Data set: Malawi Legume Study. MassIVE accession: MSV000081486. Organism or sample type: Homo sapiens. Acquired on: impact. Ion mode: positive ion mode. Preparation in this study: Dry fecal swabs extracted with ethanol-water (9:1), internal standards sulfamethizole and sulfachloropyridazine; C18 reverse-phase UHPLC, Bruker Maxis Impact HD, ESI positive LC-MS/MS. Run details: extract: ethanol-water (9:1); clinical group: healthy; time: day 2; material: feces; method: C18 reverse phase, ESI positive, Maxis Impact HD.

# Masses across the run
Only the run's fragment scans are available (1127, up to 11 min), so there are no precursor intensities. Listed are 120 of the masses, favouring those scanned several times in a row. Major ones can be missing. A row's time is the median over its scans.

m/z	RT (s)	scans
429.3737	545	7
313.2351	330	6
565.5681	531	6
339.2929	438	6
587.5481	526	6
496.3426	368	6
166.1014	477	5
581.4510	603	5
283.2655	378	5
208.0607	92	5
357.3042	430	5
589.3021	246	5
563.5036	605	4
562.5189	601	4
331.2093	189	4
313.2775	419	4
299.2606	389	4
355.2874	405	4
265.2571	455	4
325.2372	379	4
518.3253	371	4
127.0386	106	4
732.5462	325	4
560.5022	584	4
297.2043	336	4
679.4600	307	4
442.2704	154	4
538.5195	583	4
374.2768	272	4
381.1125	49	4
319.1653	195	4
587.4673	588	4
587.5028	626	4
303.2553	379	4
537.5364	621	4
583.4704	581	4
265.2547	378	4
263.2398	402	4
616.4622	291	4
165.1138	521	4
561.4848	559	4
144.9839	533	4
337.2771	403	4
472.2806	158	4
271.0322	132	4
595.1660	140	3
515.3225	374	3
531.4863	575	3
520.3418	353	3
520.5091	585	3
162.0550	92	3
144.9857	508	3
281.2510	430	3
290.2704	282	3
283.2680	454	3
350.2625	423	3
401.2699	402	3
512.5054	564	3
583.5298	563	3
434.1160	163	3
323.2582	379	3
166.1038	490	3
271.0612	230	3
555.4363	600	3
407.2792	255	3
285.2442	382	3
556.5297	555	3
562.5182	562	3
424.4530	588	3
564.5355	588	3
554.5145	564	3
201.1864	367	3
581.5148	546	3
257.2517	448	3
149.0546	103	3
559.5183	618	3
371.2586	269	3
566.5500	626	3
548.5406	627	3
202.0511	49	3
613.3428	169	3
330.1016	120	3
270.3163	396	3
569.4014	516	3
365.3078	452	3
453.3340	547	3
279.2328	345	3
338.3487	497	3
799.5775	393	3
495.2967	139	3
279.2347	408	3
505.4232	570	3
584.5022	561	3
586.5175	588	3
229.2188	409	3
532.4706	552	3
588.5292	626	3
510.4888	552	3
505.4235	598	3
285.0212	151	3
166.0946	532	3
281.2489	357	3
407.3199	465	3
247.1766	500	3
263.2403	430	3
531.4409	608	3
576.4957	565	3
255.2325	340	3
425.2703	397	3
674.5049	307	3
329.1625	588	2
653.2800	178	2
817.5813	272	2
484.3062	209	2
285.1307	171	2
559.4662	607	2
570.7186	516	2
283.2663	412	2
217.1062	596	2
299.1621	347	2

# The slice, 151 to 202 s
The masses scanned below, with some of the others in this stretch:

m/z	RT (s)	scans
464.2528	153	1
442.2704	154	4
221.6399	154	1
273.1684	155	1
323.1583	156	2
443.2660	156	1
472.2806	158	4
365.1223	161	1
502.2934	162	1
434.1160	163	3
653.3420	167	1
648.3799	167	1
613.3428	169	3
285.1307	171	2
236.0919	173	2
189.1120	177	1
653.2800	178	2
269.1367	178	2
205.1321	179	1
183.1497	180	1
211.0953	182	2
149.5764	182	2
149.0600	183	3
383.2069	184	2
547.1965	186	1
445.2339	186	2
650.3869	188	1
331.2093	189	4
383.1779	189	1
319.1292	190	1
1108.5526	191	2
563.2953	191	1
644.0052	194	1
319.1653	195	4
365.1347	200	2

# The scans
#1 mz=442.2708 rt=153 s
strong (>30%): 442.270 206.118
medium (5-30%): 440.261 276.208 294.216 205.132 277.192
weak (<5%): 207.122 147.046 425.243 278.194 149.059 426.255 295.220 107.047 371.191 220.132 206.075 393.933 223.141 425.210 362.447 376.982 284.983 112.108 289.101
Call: Ion C25H36N3O4+, likely [M+H]+ of C25H35N3O4; structure open. Confidence 0.86.
Assigned peaks:
107.047: C2H7N2O3+
147.046: C9H7O2+
205.132: C12H17N2O+
206.118: C12H16NO2+
276.208: C16H26N3O+ (loss of C9H10O3)
277.192: C16H25N2O2+ (loss of C9H11NO2)
294.216: C16H28N3O2+ (loss of C9H8O2)
425.243: C25H33N2O4+ (loss of NH3)
442.270: C25H36N3O4+ (precursor)
Possible structures for C25H35N3O4 [M+H]+ (probability):
NCCCCN(CCCNC(=O)CCc1ccc(O)cc1)C(=O)CCc1ccc(O)cc1 (in silico) 0.11
O=C(CCc1ccc(O)cc1)NCCCCNCCCNC(=O)CCc1ccc(O)cc1 (in silico) 0.05
not listed 0.84

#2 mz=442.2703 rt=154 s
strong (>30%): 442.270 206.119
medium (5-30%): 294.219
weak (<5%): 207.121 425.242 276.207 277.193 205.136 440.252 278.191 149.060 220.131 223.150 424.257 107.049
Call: Ion C25H36N3O4+, likely [M+H]+ of C25H35N3O4; structure open. Confidence 0.88.
Assigned peaks:
149.060: C9H9O2+
205.136: C12H17N2O+
206.119: C12H16NO2+
220.131: C8H18N3O4+
276.207: C16H26N3O+ (loss of C9H10O3)
294.219: C16H28N3O2+ (loss of C9H8O2)
425.242: C25H33N2O4+ (loss of NH3)
442.270: C25H36N3O4+ (precursor)
Possible structures for C25H35N3O4 [M+H]+ (probability):
NCCCCN(CCCNC(=O)CCc1ccc(O)cc1)C(=O)CCc1ccc(O)cc1 (in silico) 0.11
O=C(CCc1ccc(O)cc1)NCCCCNCCCNC(=O)CCc1ccc(O)cc1 (in silico) 0.05
not listed 0.84

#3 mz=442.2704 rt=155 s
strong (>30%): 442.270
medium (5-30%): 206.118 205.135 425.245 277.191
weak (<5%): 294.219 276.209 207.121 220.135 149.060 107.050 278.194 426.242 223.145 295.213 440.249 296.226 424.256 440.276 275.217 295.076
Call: Ion C25H36N3O4+, likely [M+H]+ of C25H35N3O4; structure open. Confidence 0.87.
Assigned peaks:
107.050: C7H7O+
149.060: C9H9O2+
205.135: C12H17N2O+
206.118: C12H16NO2+
220.135: C13H18NO2+
223.145: C12H19N2O2+
276.209: C16H26N3O+ (loss of C9H10O3)
277.191: C16H25N2O2+ (loss of C9H11NO2)
294.219: C16H28N3O2+ (loss of C9H8O2)
425.245: C25H33N2O4+ (loss of NH3)
426.242: C24H32N3O4+ (loss of CH4)
442.270: C25H36N3O4+ (precursor)
Possible structures for C25H35N3O4 [M+H]+ (probability):
NCCCCN(CCCNC(=O)CCc1ccc(O)cc1)C(=O)CCc1ccc(O)cc1 (in silico) 0.11
O=C(CCc1ccc(O)cc1)NCCCCNCCCNC(=O)CCc1ccc(O)cc1 (in silico) 0.05
not listed 0.84

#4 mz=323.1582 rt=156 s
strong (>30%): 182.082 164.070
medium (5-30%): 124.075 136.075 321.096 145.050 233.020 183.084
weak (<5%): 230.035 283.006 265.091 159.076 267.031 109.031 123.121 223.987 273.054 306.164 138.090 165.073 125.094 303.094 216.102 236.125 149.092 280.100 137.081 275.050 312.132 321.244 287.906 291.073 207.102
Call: Ion formula probably C16H23N2O5+. Confidence 0.51.
Assigned peaks:
124.075: C7H10NO+ (loss of C9H13NO4)
136.075: C8H10NO+ (loss of C8H13NO4)
145.050: C6H9O4+ (loss of C10H14N2O)
164.070: C9H10NO2+ (loss of C7H13NO3)
182.082: C9H12NO3+ (loss of C7H11NO2)

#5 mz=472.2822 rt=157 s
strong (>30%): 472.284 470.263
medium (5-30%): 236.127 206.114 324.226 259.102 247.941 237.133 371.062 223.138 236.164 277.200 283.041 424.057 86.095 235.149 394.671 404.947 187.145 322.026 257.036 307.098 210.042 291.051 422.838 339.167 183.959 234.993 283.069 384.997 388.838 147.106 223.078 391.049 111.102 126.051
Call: Ion formula probably C26H38N3O5+. A better scan would help confirm this.

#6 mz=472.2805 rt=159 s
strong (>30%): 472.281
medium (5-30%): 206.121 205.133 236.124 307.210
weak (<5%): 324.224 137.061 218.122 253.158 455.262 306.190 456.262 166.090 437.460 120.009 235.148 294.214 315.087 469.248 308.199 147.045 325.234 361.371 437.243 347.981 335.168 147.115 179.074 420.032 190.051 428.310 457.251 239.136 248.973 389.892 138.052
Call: Ion C26H38N3O5+, likely [M+H]+ of C26H37N3O5; structure open. Confidence 0.83. Likely class: Phenols. A better scan would help confirm this.
Assigned peaks:
137.061: C8H9O2+
147.045: C9H7O2+
147.115: C6H15N2O2+
190.051: C10H8NO3+
205.133: C12H17N2O+
235.148: C18H19+
236.124: C8H18N3O5+
307.210: C22H27O+ (loss of C4H11N3O4)
437.243: C26H33N2O4+ (loss of H2O + NH3)
472.281: C26H38N3O5+ (precursor)

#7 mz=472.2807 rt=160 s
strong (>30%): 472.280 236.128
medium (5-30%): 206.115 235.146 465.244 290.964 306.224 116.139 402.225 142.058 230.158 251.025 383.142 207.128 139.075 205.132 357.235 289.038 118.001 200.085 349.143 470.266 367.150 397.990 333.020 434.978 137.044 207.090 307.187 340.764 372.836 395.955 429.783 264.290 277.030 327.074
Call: Ion formula probably C26H38N3O5+. A better scan would help confirm this.

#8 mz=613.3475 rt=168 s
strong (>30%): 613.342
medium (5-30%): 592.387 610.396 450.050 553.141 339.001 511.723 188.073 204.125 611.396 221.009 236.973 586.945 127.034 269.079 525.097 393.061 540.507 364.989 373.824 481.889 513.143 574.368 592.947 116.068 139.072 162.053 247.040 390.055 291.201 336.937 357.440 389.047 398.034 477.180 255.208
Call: Ion formula probably C26H54NaO14+. Another ion of the same compound would help confirm this.

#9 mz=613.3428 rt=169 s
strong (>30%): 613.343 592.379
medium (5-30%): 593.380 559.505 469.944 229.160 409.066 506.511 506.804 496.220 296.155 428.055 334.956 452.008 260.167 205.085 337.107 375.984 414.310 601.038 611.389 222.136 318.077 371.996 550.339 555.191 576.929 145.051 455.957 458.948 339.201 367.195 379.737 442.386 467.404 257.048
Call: Ion formula probably C26H54NaO14+. Another ion of the same compound would help confirm this.

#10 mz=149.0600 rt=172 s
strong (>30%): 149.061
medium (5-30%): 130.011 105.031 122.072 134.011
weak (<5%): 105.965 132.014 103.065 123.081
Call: Composition C9H9O2+; not identified further. A better scan would help confirm this.

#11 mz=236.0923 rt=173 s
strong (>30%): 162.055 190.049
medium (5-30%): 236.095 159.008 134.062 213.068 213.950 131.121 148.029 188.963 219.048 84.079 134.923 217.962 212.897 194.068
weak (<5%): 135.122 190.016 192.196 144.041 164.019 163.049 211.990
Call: Ion C12H14NO4+, likely [M+H]+ of C12H13NO4; structure open. A better scan would help confirm this. Confidence 0.81.
Assigned peaks:
84.079: C5H10N+ (loss of C7H4O4)
134.062: C8H8NO+ (loss of C4H6O3)
162.055: C9H8NO2+ (loss of C3H6O2)
190.049: C10H8NO3+ (loss of C2H6O)
236.095: C12H14NO4+ (precursor)

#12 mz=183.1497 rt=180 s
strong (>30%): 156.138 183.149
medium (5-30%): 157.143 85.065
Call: Ion C10H19N2O+, likely [M+H]+ of C10H18N2O; structure open. Confidence 0.99.
Assigned peaks:
85.065: C5H9O+ (loss of C5H10N2)
156.138: C9H18NO+ (loss of HCN)
183.149: C10H19N2O+ (precursor)

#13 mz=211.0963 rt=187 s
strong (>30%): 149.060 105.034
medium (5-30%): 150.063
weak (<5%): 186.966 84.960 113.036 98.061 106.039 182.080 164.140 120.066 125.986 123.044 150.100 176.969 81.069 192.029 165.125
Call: Ion formula probably C11H15O4+. Another ion of the same compound would help confirm this. Confidence 0.66.
Assigned peaks:
105.034: C7H5O+ (loss of C4H10O3)
149.060: C9H9O2+ (loss of C2H6O2)

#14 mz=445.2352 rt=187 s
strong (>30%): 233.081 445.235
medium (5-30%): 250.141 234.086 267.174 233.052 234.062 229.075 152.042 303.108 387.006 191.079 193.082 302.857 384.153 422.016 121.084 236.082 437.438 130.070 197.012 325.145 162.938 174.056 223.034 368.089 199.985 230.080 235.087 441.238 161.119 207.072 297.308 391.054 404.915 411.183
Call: Ion formula probably C24H33N2O6+. A better scan would help confirm this. Confidence 0.78.
Assigned peaks:
161.119: C8H17O3+
174.056: C10H8NO2+
193.082: C6H13N2O5+
223.034: C9H7N2O5+
229.075: C16H9N2+
230.080: C13H12NO3+
233.081: C13H13O4+
325.145: C20H21O4+ (loss of C4H12N2O2)
445.235: C24H33N2O6+ (precursor)
Possible structures for C24H32N2O6 [M+H]+ (probability):
JBIR-94, COc1cc(CCC(=O)NCCCCNC(=O)CCc2ccc(O)c(OC)c2)ccc1O 0.28
not listed 0.72

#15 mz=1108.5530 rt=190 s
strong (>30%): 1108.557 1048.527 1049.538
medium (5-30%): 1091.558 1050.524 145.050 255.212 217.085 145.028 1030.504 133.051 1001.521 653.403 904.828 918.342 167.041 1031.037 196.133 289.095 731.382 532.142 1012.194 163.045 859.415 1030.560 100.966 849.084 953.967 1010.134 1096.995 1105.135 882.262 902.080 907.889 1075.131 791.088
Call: Ion formula probably C52H86NO24+. A better scan would help confirm this. Confidence 0.73.
Assigned peaks:
133.051: C5H9O4+
145.028: C9H5O2+
145.050: C6H9O4+
196.133: C11H18NO2+
217.085: C13H13O3+
255.212: C19H27+
289.095: C12H17O8+
653.403: C39H57O8+
731.382: C36H59O15+
1001.521: C46H81O23+ (loss of C6H5NO)
1030.504: C46H80NO24+ (loss of C6H6)
1030.560: C51H84NO20+ (loss of CH2O4)
1048.527: C50H82NO22+ (loss of C2H4O2)
1050.524: C49H80NO23+ (loss of C3H6O)
1108.557: C52H86NO24+ (precursor)

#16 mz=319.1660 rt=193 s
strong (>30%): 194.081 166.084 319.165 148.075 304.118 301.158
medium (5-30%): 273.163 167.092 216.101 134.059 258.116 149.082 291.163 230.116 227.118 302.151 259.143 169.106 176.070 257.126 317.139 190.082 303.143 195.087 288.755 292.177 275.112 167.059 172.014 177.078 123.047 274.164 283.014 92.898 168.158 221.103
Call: Ion formula probably C17H23N2O4+. Confidence 0.54.
Assigned peaks:
134.059: C8H8NO+ (loss of C9H15NO3)
148.075: C9H10NO+ (loss of C8H13NO3)
149.082: C6H13O4+ (loss of C11H10N2)
176.070: C10H10NO2+ (loss of C7H13NO2)
194.081: C10H12NO3+ (loss of C7H11NO)
216.101: C13H14NO2+ (loss of C4H9NO2)
227.118: C14H15N2O+ (loss of C3H8O3)
230.116: C14H16NO2+ (loss of C3H7NO2)
258.116: C15H16NO3+ (loss of C2H7NO)
259.143: C15H19N2O2+ (loss of C2H4O2)
273.163: C16H21N2O2+ (loss of CH2O2)
301.158: C17H21N2O3+ (loss of H2O)
319.165: C17H23N2O4+ (precursor)
Possible structures for C17H22N2O4 [M+H]+ (probability):
CCc1c(Cc2[nH]c(C(=O)O)c(C)c2CC)[nH]c(C(=O)O)c1C 0.23
not listed 0.77

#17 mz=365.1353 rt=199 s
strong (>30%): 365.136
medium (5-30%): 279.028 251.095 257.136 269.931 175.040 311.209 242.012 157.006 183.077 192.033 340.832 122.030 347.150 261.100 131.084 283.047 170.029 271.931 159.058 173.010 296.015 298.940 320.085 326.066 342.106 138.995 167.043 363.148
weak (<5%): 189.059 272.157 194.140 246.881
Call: Ion formula probably C20H22NaO5+. Another ion of the same compound would help confirm this.

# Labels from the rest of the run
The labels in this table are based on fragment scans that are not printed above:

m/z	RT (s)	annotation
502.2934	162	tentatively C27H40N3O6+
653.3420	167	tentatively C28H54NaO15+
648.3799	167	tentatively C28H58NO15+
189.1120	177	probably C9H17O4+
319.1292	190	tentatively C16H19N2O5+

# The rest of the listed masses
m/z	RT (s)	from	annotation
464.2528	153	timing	probably [M+Na]+ of the molecule that gives 442.2704 (C25H35N3O4)
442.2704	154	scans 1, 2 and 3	probably C25H35N3O4 [M+H]+
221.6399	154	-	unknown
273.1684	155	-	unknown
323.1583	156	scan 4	tentatively C16H23N2O5+
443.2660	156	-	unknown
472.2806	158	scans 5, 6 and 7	probably C26H37N3O5 [M+H]+
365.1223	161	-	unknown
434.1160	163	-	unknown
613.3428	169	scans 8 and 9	tentatively C26H54NaO14+
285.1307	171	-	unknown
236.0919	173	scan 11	probably C12H13NO4 [M+H]+
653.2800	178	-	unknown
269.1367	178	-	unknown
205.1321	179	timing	probably [M+Na]+ of the molecule that gives 183.1497 (C10H18N2O)
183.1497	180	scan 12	probably C10H18N2O [M+H]+
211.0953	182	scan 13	tentatively C11H15O4+
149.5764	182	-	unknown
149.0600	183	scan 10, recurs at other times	probably C9H9O2+ (perhaps background, or a peak's tail)
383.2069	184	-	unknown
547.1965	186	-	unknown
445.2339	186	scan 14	tentatively C24H33N2O6+
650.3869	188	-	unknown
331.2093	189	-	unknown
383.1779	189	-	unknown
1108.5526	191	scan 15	tentatively C52H86NO24+
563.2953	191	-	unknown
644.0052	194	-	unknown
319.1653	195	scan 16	tentatively C17H23N2O4+
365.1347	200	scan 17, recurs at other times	tentatively C20H22NaO5+ (perhaps background, or a peak's tail)

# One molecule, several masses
- At 154 s, 2 masses probably come from one molecule, C25H35N3O4: 442.2704 [M+H]+ and 464.2528 [M+Na]+.
- At 180 s, 2 masses probably come from one molecule, C10H18N2O: 183.1497 [M+H]+ and 205.1321 [M+Na]+.